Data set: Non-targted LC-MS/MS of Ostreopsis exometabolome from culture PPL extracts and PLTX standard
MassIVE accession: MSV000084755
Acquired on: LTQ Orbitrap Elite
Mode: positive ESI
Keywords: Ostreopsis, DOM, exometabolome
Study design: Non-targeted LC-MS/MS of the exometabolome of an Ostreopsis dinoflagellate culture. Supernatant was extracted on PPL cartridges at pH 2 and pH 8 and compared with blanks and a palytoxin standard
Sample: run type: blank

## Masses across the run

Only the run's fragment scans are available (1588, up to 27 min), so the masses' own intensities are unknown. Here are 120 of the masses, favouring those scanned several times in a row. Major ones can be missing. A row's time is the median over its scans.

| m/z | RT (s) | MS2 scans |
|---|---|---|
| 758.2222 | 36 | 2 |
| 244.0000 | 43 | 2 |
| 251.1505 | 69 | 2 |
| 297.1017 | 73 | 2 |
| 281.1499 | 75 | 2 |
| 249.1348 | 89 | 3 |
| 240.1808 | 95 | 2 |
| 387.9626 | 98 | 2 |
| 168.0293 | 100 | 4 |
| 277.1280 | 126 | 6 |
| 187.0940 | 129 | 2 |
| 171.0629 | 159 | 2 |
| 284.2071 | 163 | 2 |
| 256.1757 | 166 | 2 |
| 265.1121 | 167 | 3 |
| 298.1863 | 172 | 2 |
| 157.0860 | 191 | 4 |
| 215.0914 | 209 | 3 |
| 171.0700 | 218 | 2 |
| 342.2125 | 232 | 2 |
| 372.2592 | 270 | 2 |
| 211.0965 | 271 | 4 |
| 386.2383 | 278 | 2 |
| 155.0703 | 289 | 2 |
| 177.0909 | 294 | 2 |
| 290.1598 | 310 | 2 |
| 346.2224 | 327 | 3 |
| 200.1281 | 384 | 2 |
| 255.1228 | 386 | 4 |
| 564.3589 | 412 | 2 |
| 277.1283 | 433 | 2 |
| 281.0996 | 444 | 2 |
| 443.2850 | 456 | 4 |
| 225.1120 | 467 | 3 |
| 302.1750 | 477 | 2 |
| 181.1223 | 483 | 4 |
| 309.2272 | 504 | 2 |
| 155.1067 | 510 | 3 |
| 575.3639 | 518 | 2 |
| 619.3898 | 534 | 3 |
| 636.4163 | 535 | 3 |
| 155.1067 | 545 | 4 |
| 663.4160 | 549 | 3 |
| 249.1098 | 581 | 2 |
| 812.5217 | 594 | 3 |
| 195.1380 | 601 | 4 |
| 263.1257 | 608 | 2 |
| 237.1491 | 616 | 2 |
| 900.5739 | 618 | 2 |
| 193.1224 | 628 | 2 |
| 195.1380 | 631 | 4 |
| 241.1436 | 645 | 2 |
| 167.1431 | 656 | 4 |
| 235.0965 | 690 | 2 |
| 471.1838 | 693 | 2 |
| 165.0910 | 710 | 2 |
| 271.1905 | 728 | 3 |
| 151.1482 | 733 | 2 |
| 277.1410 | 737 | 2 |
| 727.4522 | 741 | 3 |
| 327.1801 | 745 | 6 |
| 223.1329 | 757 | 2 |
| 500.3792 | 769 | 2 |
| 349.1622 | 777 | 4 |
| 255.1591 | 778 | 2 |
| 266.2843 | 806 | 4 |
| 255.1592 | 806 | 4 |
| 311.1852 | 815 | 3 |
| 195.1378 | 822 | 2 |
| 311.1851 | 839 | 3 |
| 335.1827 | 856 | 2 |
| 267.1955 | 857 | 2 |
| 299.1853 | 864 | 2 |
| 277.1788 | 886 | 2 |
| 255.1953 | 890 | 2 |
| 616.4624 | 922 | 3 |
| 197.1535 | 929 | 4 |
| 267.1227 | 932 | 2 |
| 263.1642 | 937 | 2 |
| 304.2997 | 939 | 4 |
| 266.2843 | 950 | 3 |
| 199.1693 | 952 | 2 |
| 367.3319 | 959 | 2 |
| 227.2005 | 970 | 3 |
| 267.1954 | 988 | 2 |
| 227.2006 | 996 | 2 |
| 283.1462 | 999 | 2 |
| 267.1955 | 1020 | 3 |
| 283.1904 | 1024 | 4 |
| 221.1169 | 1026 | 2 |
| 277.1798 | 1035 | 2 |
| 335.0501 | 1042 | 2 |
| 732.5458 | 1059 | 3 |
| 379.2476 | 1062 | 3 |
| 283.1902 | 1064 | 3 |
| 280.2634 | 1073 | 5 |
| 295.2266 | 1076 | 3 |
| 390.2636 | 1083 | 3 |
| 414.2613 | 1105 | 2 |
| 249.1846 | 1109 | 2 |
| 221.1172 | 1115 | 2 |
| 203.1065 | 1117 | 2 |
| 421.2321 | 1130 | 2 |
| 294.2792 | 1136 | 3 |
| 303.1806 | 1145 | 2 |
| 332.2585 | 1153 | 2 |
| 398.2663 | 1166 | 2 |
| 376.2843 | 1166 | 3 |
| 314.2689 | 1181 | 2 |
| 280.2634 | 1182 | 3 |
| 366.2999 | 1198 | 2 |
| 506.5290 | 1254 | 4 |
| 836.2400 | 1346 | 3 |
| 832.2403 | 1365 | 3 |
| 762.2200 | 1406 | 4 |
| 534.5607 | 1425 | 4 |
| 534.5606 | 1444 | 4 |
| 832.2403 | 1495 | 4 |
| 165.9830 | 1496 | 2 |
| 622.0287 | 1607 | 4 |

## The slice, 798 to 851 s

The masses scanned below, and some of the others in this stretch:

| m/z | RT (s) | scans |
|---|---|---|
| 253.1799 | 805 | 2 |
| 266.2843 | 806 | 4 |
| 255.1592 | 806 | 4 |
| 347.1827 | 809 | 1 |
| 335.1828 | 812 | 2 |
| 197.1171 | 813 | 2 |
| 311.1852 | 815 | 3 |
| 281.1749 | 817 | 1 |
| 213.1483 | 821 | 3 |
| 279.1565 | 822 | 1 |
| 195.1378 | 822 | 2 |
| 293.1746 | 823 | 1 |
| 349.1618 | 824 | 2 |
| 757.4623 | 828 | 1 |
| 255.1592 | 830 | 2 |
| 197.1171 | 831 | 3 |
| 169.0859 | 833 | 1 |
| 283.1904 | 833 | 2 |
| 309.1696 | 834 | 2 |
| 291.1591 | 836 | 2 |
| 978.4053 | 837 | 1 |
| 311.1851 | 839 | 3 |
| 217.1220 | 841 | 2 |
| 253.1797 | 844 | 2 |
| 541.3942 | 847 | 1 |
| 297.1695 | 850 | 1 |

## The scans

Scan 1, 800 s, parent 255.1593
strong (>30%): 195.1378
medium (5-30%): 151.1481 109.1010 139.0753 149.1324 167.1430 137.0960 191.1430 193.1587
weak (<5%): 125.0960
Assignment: Ion formula C14H23O4+; adduct and structure open. Confidence 0.99.
Peak assignments: 109.1010 = C8H13+; 125.0960 = C8H13O+; 137.0960 = C9H13O+; 139.0753 = C8H11O2+; 149.1324 = C11H17+; 151.1481 = C11H19+; 167.1430 = C11H19O+; 191.1430 = C13H19O+; 193.1587 = C13H21O+; 195.1378 = C12H19O2+

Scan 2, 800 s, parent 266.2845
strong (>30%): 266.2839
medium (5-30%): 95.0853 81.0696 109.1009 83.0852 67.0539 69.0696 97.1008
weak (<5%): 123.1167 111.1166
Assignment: Ion formula C18H36N+; adduct and structure open. Confidence 1.00.
Peak assignments: 67.0539 = C5H7+; 69.0696 = C5H9+; 81.0696 = C6H9+; 83.0852 = C6H11+; 95.0853 = C7H11+; 97.1008 = C7H13+; 109.1009 = C8H13+; 111.1166 = C8H15+; 123.1167 = C9H15+; 266.2839 = C18H36N+ (precursor)

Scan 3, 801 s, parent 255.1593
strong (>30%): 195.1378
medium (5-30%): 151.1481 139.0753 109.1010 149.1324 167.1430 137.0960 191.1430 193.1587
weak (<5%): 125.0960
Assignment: Ion formula C14H23O4+; adduct and structure open. Confidence 0.99.
Peak assignments: 109.1010 = C8H13+; 125.0960 = C8H13O+; 137.0960 = C9H13O+; 139.0753 = C8H11O2+; 149.1324 = C11H17+; 151.1481 = C11H19+; 167.1430 = C11H19O+; 191.1430 = C13H19O+; 193.1587 = C13H21O+; 195.1378 = C12H19O2+

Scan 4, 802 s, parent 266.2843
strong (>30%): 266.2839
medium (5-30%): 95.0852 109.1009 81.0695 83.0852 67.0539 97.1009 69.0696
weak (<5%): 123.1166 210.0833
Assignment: Ion formula C18H36N+; adduct and structure open. Confidence 1.00.
Peak assignments: 67.0539 = C5H7+; 69.0696 = C5H9+; 81.0695 = C6H9+; 83.0852 = C6H11+; 95.0852 = C7H11+; 97.1009 = C7H13+; 109.1009 = C8H13+; 123.1166 = C9H15+; 266.2839 = C18H36N+ (precursor)

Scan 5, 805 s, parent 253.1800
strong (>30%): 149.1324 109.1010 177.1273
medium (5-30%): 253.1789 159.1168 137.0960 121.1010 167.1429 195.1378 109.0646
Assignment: C15H25O3+; most likely C15H24O3 as [M+H]+. No structure assigned. Confidence 0.89.
Peak assignments: 109.0646 = C7H9O+; 109.1010 = C8H13+; 121.1010 = C9H13+; 137.0960 = C9H13O+; 149.1324 = C11H17+; 159.1168 = C12H15+; 167.1429 = C11H19O+; 177.1273 = C12H17O+; 195.1378 = C12H19O2+; 253.1789 = C15H25O3+ (precursor)

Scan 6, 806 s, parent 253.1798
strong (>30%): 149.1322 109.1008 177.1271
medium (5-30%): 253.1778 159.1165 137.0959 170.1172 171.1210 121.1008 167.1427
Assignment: C15H25O3+; most likely C15H24O3 as [M+H]+. No structure assigned. Confidence 0.87.
Peak assignments: 109.1008 = C8H13+; 121.1008 = C9H13+; 137.0959 = C9H13O+; 149.1322 = C11H17+; 159.1165 = C12H15+; 167.1427 = C11H19O+; 177.1271 = C12H17O+; 253.1778 = C15H25O3+ (precursor)

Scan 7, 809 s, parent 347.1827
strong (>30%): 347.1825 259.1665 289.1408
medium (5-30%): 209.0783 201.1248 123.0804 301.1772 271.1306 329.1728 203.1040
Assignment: C18H28NaO5+; most likely C18H28O5 as [M+Na]+. No structure assigned. Confidence 0.78.
Peak assignments: 123.0804 = C8H11O+; 201.1248 = C12H18NaO+; 203.1040 = C11H16NaO2+; 209.0783 = C9H14NaO4+; 259.1665 = C15H24NaO2+; 271.1306 = C15H20NaO3+; 289.1408 = C15H22NaO4+; 301.1772 = C17H26NaO3+; 329.1728 = C18H26NaO4+; 347.1825 = C18H28NaO5+ (precursor)

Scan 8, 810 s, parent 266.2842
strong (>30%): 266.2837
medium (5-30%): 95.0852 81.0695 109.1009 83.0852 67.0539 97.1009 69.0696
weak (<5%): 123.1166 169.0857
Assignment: Ion formula C18H36N+; adduct and structure open. Confidence 1.00.
Peak assignments: 67.0539 = C5H7+; 69.0696 = C5H9+; 81.0695 = C6H9+; 83.0852 = C6H11+; 95.0852 = C7H11+; 97.1009 = C7H13+; 109.1009 = C8H13+; 123.1166 = C9H15+; 266.2837 = C18H36N+ (precursor)

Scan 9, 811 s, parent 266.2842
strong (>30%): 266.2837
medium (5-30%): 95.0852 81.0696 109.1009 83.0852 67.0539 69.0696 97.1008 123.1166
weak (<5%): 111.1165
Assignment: Ion formula C18H36N+; adduct and structure open. Confidence 1.00.
Peak assignments: 67.0539 = C5H7+; 69.0696 = C5H9+; 81.0696 = C6H9+; 83.0852 = C6H11+; 95.0852 = C7H11+; 97.1008 = C7H13+; 109.1009 = C8H13+; 111.1165 = C8H15+; 123.1166 = C9H15+; 266.2837 = C18H36N+ (precursor)

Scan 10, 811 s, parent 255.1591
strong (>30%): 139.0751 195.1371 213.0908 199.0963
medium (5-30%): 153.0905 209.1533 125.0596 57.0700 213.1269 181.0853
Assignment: Ion formula C14H23O4+; adduct and structure open. Confidence 1.00.
Peak assignments: 57.0700 = C4H9+; 125.0596 = C7H9O2+; 139.0751 = C8H11O2+; 153.0905 = C9H13O2+; 181.0853 = C10H13O3+; 195.1371 = C12H19O2+; 199.0963 = C10H15O4+; 209.1533 = C13H21O2+

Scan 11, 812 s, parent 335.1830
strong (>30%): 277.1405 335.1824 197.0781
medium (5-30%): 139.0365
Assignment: C17H28NaO5+; most likely C17H28O5 as [M+Na]+. No structure assigned. Confidence 0.96.
Peak assignments: 139.0365 = C5H8NaO3+; 197.0781 = C8H14NaO4+; 277.1405 = C14H22NaO4+; 335.1824 = C17H28NaO5+ (precursor)

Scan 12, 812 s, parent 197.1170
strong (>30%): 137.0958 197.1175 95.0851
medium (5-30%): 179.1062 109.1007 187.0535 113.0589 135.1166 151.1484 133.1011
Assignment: Ion formula C11H17O3+; adduct and structure open. Confidence 1.00.
Peak assignments: 95.0851 = C7H11+; 109.1007 = C8H13+; 113.0589 = C6H9O2+; 133.1011 = C10H13+; 135.1166 = C10H15+; 137.0958 = C9H13O+; 179.1062 = C11H15O2+; 197.1175 = C11H17O3+ (precursor)

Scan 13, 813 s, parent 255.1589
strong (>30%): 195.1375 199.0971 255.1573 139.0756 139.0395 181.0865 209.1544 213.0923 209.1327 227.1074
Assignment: Best ion formula, uncertain: C14H23O4+.

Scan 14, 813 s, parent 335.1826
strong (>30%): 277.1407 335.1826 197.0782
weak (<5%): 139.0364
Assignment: C17H28NaO5+; most likely C17H28O5 as [M+Na]+. No structure assigned. Confidence 0.96.
Peak assignments: 139.0364 = C5H8NaO3+; 197.0782 = C8H14NaO4+; 277.1407 = C14H22NaO4+; 335.1826 = C17H28NaO5+ (precursor)

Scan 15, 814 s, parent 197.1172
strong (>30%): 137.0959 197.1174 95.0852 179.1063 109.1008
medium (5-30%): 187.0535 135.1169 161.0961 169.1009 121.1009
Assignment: Ion formula C11H17O3+; adduct and structure open. Confidence 1.00.
Peak assignments: 95.0852 = C7H11+; 109.1008 = C8H13+; 121.1009 = C9H13+; 135.1169 = C10H15+; 137.0959 = C9H13O+; 161.0961 = C11H13O+; 179.1063 = C11H15O2+; 197.1174 = C11H17O3+ (precursor)

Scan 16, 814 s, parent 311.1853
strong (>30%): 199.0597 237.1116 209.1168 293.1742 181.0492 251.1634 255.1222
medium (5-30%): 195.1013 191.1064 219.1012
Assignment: Ion formula C17H27O5+; adduct and structure open. Confidence 0.97.
Peak assignments: 181.0492 = C9H9O4+; 191.1064 = C12H15O2+; 195.1013 = C11H15O3+; 199.0597 = C9H11O5+; 209.1168 = C12H17O3+; 237.1116 = C13H17O4+; 251.1634 = C15H23O3+; 255.1222 = C13H19O5+; 293.1742 = C17H25O4+

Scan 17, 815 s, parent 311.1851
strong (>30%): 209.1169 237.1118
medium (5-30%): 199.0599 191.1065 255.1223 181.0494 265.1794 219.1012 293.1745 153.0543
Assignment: Ion formula C17H27O5+; adduct and structure open. Confidence 0.94.
Peak assignments: 153.0543 = C8H9O3+; 181.0494 = C9H9O4+; 191.1065 = C12H15O2+; 199.0599 = C9H11O5+; 209.1169 = C12H17O3+; 237.1118 = C13H17O4+; 255.1223 = C13H19O5+; 265.1794 = C16H25O3+; 293.1745 = C17H25O4+

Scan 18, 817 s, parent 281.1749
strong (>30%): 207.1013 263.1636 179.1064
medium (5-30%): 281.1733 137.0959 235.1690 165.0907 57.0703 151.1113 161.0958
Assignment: C16H25O4+; most likely C16H24O4 as [M+H]+. No structure assigned. Confidence 0.86.
Peak assignments: 57.0703 = C4H9+; 137.0959 = C9H13O+; 151.1113 = C10H15O+; 161.0958 = C11H13O+; 165.0907 = C10H13O2+; 179.1064 = C11H15O2+; 207.1013 = C12H15O3+; 235.1690 = C15H23O2+; 263.1636 = C16H23O3+; 281.1733 = C16H25O4+ (precursor)

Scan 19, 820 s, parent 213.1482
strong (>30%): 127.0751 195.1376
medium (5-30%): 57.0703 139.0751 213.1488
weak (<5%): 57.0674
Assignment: Ion formula C12H21O3+; adduct and structure open. Confidence 1.00.
Peak assignments: 57.0703 = C4H9+; 127.0751 = C7H11O2+; 139.0751 = C8H11O2+; 195.1376 = C12H19O2+; 213.1488 = C12H21O3+ (precursor)

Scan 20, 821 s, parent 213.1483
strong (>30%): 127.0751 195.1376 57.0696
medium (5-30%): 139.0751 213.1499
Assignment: Ion formula C12H21O3+; adduct and structure open. Confidence 1.00.
Peak assignments: 57.0696 = C4H9+; 127.0751 = C7H11O2+; 139.0751 = C8H11O2+; 195.1376 = C12H19O2+; 213.1499 = C12H21O3+ (precursor)

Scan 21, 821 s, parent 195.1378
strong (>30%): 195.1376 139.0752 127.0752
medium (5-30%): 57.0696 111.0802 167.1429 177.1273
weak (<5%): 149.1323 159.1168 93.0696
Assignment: Ion formula C12H19O2+; adduct and structure open. Confidence 1.00.
Peak assignments: 57.0696 = C4H9+; 93.0696 = C7H9+; 111.0802 = C7H11O+; 127.0752 = C7H11O2+; 139.0752 = C8H11O2+; 149.1323 = C11H17+; 159.1168 = C12H15+; 167.1429 = C11H19O+; 177.1273 = C12H17O+; 195.1376 = C12H19O2+ (precursor)

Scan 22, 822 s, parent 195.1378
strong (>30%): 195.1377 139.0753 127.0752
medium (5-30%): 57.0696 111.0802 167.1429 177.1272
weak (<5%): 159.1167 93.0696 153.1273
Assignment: Ion formula C12H19O2+; adduct and structure open. Confidence 1.00.
Peak assignments: 57.0696 = C4H9+; 93.0696 = C7H9+; 111.0802 = C7H11O+; 127.0752 = C7H11O2+; 139.0753 = C8H11O2+; 153.1273 = C10H17O+; 159.1167 = C12H15+; 167.1429 = C11H19O+; 177.1272 = C12H17O+; 195.1377 = C12H19O2+ (precursor)

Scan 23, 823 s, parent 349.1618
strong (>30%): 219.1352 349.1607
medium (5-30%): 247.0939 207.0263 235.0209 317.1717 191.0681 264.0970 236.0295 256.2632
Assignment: C17H26NaO6+; most likely C17H26O6 as [M+Na]+. No structure assigned. Confidence 0.91.
Peak assignments: 191.0681 = C9H12NaO3+; 207.0263 = C8H8NaO5+; 219.1352 = C12H20NaO2+; 235.0209 = C9H8NaO6+; 247.0939 = C12H16NaO4+; 349.1607 = C17H26NaO6+ (precursor)

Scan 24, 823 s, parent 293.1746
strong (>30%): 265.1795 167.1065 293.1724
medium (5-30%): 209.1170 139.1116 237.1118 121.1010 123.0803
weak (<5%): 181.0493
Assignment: Ion formula C17H25O4+; adduct and structure open. Confidence 0.99.
Peak assignments: 121.1010 = C9H13+; 123.0803 = C8H11O+; 139.1116 = C9H15O+; 167.1065 = C10H15O2+; 181.0493 = C9H9O4+; 209.1170 = C12H17O3+; 237.1118 = C13H17O4+; 265.1795 = C16H25O3+; 293.1724 = C17H25O4+ (precursor)

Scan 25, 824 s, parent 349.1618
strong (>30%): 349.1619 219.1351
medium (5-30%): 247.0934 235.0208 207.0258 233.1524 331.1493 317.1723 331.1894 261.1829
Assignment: C17H26NaO6+; most likely C17H26O6 as [M+Na]+. No structure assigned. Confidence 0.90.
Peak assignments: 207.0258 = C8H8NaO5+; 219.1351 = C12H20NaO2+; 233.1524 = C15H21O2+; 235.0208 = C9H8NaO6+; 247.0934 = C12H16NaO4+; 261.1829 = C15H26NaO2+; 349.1619 = C17H26NaO6+ (precursor)

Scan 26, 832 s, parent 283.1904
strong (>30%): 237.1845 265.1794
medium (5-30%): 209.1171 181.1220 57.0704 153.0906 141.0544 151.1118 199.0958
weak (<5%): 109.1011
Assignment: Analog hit: 3,4-Dimethyl-5-pentyl-2-furanpropanoic acid | CCCCCc1oc(CCC(=O)O)c(C)c1C | [M+H]+ | delta +44.0262 | +C2H4O. (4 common, 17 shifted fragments) Likely C16H26O4, observed as [M+H]+. Treat the relationship as a lead only.
Peak assignments: 57.0704 = C4H9+; 109.1011 = C8H13+; 151.1118 = C10H15O+; 153.0906 = C9H13O2+; 181.1220 = C11H17O2+; 209.1171 = C12H17O3+; 237.1845 = C15H25O2+; 265.1794 = C16H25O3+

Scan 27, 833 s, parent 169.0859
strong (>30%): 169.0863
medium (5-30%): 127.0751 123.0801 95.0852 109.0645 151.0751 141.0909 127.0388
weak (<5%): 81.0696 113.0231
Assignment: Ion formula C9H13O3+; adduct and structure open. Confidence 1.00.
Peak assignments: 81.0696 = C6H9+; 95.0852 = C7H11+; 109.0645 = C7H9O+; 113.0231 = C5H5O3+; 123.0801 = C8H11O+; 127.0388 = C6H7O3+; 127.0751 = C7H11O2+; 141.0909 = C8H13O2+; 151.0751 = C9H11O2+; 169.0863 = C9H13O3+ (precursor)

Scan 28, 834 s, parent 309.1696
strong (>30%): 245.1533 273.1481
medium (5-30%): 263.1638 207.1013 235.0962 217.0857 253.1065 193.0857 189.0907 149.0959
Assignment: Ion formula C17H25O5+; adduct and structure open. Confidence 0.99.
Peak assignments: 149.0959 = C10H13O+; 189.0907 = C12H13O2+; 193.0857 = C11H13O3+; 207.1013 = C12H15O3+; 235.0962 = C13H15O4+; 245.1533 = C16H21O2+; 253.1065 = C13H17O5+; 263.1638 = C16H23O3+; 273.1481 = C17H21O3+

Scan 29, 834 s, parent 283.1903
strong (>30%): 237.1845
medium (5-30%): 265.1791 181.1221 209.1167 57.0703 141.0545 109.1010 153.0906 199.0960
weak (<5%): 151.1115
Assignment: C16H27O4+; most likely C16H26O4 as [M+H]+. No structure assigned. Confidence 0.98.
Peak assignments: 57.0703 = C4H9+; 109.1010 = C8H13+; 141.0545 = C7H9O3+; 151.1115 = C10H15O+; 153.0906 = C9H13O2+; 181.1221 = C11H17O2+; 199.0960 = C10H15O4+; 209.1167 = C12H17O3+; 237.1845 = C15H25O2+; 265.1791 = C16H25O3+

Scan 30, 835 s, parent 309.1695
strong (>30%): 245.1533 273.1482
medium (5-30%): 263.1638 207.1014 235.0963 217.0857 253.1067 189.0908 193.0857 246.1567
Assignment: Ion formula C17H25O5+; adduct and structure open. Confidence 0.99.
Peak assignments: 189.0908 = C12H13O2+; 193.0857 = C11H13O3+; 207.1014 = C12H15O3+; 235.0963 = C13H15O4+; 245.1533 = C16H21O2+; 253.1067 = C13H17O5+; 263.1638 = C16H23O3+; 273.1482 = C17H21O3+

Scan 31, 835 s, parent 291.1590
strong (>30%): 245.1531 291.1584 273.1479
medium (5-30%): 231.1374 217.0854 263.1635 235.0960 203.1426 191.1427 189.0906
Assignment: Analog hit: Terrecyclic Acid | C=C1C(=O)CC2C3CCC(C(=O)O)C12CC3(C)C | [M+H]+ | delta +42.0106 | +C2H2O. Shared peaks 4, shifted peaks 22. Formula C17H22O4, [M+H]+. Most simply an acetyl group added, position undetermined. The scaffold is a hypothesis.
Peak assignments: 189.0906 = C12H13O2+; 203.1426 = C14H19O+; 217.0854 = C13H13O3+; 231.1374 = C15H19O2+; 235.0960 = C13H15O4+; 245.1531 = C16H21O2+; 263.1635 = C16H23O3+; 273.1479 = C17H21O3+; 291.1584 = C17H23O4+ (precursor)

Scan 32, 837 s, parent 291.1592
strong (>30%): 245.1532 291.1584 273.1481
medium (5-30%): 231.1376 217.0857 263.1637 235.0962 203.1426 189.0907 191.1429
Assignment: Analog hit: Terrecyclic Acid | C=C1C(=O)CC2C3CCC(C(=O)O)C12CC3(C)C | [M+H]+ | delta +42.0106 | +C2H2O. (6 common, 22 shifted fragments) That gives C17H22O4 ([M+H]+). Reads as an acetyl group added. The scaffold is a hypothesis.
Peak assignments: 189.0907 = C12H13O2+; 203.1426 = C14H19O+; 217.0857 = C13H13O3+; 231.1376 = C15H19O2+; 235.0962 = C13H15O4+; 245.1532 = C16H21O2+; 263.1637 = C16H23O3+; 273.1481 = C17H21O3+; 291.1584 = C17H23O4+ (precursor)

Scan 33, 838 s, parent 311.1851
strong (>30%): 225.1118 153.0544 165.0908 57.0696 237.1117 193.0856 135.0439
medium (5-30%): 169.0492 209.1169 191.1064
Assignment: Ion formula C17H27O5+; adduct and structure open. Confidence 0.99.
Peak assignments: 57.0696 = C4H9+; 135.0439 = C8H7O2+; 153.0544 = C8H9O3+; 165.0908 = C10H13O2+; 169.0492 = C8H9O4+; 191.1064 = C12H15O2+; 193.0856 = C11H13O3+; 209.1169 = C12H17O3+; 225.1118 = C12H17O4+; 237.1117 = C13H17O4+

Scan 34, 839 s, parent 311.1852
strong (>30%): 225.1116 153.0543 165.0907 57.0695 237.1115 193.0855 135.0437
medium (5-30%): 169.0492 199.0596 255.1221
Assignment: Ion formula C17H27O5+; adduct and structure open. Confidence 0.99.
Peak assignments: 57.0695 = C4H9+; 135.0437 = C8H7O2+; 153.0543 = C8H9O3+; 165.0907 = C10H13O2+; 169.0492 = C8H9O4+; 193.0855 = C11H13O3+; 199.0596 = C9H11O5+; 225.1116 = C12H17O4+; 237.1115 = C13H17O4+; 255.1221 = C13H19O5+

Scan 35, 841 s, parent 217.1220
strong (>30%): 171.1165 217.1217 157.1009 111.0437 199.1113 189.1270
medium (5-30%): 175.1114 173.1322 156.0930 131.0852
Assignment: Ion formula C14H17O2+; adduct and structure open. Confidence 1.00.
Peak assignments: 111.0437 = C6H7O2+; 131.0852 = C10H11+; 156.0930 = C12H12+•; 157.1009 = C12H13+; 171.1165 = C13H15+; 173.1322 = C13H17+; 175.1114 = C12H15O+; 189.1270 = C13H17O+; 199.1113 = C14H15O+; 217.1217 = C14H17O2+ (precursor)

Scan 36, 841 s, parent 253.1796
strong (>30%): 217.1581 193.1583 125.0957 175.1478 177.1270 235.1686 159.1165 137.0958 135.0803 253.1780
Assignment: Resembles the [M+H-H2O]+ spectrum of 5-hydroxyculmorin (CC1(C)C(O)CCC2(C)C3C(O)CC2(C)C(O)C31, m/z 237.1849); the precursor differs by +O. 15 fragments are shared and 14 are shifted. Ion formula C15H25O3+. The link is tentative.
Peak assignments: 125.0957 = C8H13O+; 135.0803 = C9H11O+; 137.0958 = C9H13O+; 159.1165 = C12H15+; 175.1478 = C13H19+; 177.1270 = C12H17O+; 193.1583 = C13H21O+; 217.1581 = C15H21O+; 235.1686 = C15H23O2+; 253.1780 = C15H25O3+ (precursor)

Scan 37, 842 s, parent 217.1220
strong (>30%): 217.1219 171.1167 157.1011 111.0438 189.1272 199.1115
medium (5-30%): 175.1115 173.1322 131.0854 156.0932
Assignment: Ion formula C14H17O2+; adduct and structure open. Confidence 1.00.
Peak assignments: 111.0438 = C6H7O2+; 131.0854 = C10H11+; 156.0932 = C12H12+•; 157.1011 = C12H13+; 171.1167 = C13H15+; 173.1322 = C13H17+; 175.1115 = C12H15O+; 189.1272 = C13H17O+; 199.1115 = C14H15O+; 217.1219 = C14H17O2+ (precursor)

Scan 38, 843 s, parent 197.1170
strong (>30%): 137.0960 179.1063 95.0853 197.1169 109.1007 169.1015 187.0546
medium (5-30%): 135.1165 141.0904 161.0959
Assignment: Ion formula C11H17O3+; adduct and structure open. Confidence 1.00.
Peak assignments: 95.0853 = C7H11+; 109.1007 = C8H13+; 135.1165 = C10H15+; 137.0960 = C9H13O+; 141.0904 = C8H13O2+; 161.0959 = C11H13O+; 179.1063 = C11H15O2+; 197.1169 = C11H17O3+ (precursor)

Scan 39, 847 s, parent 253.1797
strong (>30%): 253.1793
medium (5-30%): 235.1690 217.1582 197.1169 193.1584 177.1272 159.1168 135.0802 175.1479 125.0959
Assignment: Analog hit: 5-hydroxyculmorin | CC1(C)C(O)CCC2(C)C3C(O)CC2(C)C(O)C31 | [M+H-H2O]+ | delta +15.9949 | +O. (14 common, 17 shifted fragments) That gives C15H25O3+. Reads as an extra oxygen (hydroxylated or oxidized form). The scaffold is a hypothesis.
Peak assignments: 125.0959 = C8H13O+; 135.0802 = C9H11O+; 159.1168 = C12H15+; 175.1479 = C13H19+; 177.1272 = C12H17O+; 193.1584 = C13H21O+; 217.1582 = C15H21O+; 235.1690 = C15H23O2+; 253.1793 = C15H25O3+ (precursor)

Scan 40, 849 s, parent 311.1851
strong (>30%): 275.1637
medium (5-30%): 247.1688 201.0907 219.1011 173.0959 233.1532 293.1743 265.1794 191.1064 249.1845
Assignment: Ion formula C17H27O5+; adduct and structure open. Confidence 0.99.
Peak assignments: 191.1064 = C12H15O2+; 233.1532 = C15H21O2+; 247.1688 = C16H23O2+; 249.1845 = C16H25O2+; 265.1794 = C16H25O3+; 275.1637 = C17H23O3+; 293.1743 = C17H25O4+

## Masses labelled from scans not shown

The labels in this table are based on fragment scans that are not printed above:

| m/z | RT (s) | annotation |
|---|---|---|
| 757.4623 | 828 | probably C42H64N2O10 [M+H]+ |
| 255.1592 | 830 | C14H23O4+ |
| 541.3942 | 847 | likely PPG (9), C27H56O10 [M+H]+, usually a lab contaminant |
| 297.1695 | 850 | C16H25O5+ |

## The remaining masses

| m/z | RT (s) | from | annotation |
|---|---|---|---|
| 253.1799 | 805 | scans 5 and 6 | probably C15H24O3 [M+H]+ |
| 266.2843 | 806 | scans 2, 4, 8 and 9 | C18H36N+ |
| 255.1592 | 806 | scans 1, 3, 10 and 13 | C14H23O4+ |
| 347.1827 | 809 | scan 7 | probably C18H28O5 [M+Na]+ |
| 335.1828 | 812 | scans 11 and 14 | probably C17H28O5 [M+Na]+ |
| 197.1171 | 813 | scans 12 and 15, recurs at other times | C11H17O3+ (perhaps background, or a peak's tail) |
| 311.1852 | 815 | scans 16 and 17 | C17H27O5+ |
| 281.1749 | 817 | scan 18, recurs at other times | probably C16H24O4 [M+H]+ (perhaps background, or a peak's tail) |
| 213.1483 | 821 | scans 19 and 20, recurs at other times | C12H21O3+ (perhaps background, or a peak's tail) |
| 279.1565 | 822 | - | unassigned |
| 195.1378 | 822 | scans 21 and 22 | C12H19O2+ |
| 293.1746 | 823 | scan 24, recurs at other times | C17H25O4+ (perhaps background, or a peak's tail) |
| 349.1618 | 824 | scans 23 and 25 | probably C17H26O6 [M+Na]+ |
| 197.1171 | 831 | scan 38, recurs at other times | C11H17O3+ (perhaps background, or a peak's tail) |
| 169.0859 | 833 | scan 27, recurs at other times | C9H13O3+ (perhaps background, or a peak's tail) |
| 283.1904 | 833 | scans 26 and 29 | probably C16H26O4 [M+H]+ |
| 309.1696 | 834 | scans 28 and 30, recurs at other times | C17H25O5+ (perhaps background, or a peak's tail) |
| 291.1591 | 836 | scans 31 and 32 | probably C17H22O4 [M+H]+ |
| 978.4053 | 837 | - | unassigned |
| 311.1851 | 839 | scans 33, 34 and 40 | C17H27O5+ |
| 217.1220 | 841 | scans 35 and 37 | C14H17O2+ |
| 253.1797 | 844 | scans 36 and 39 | C15H25O3+ |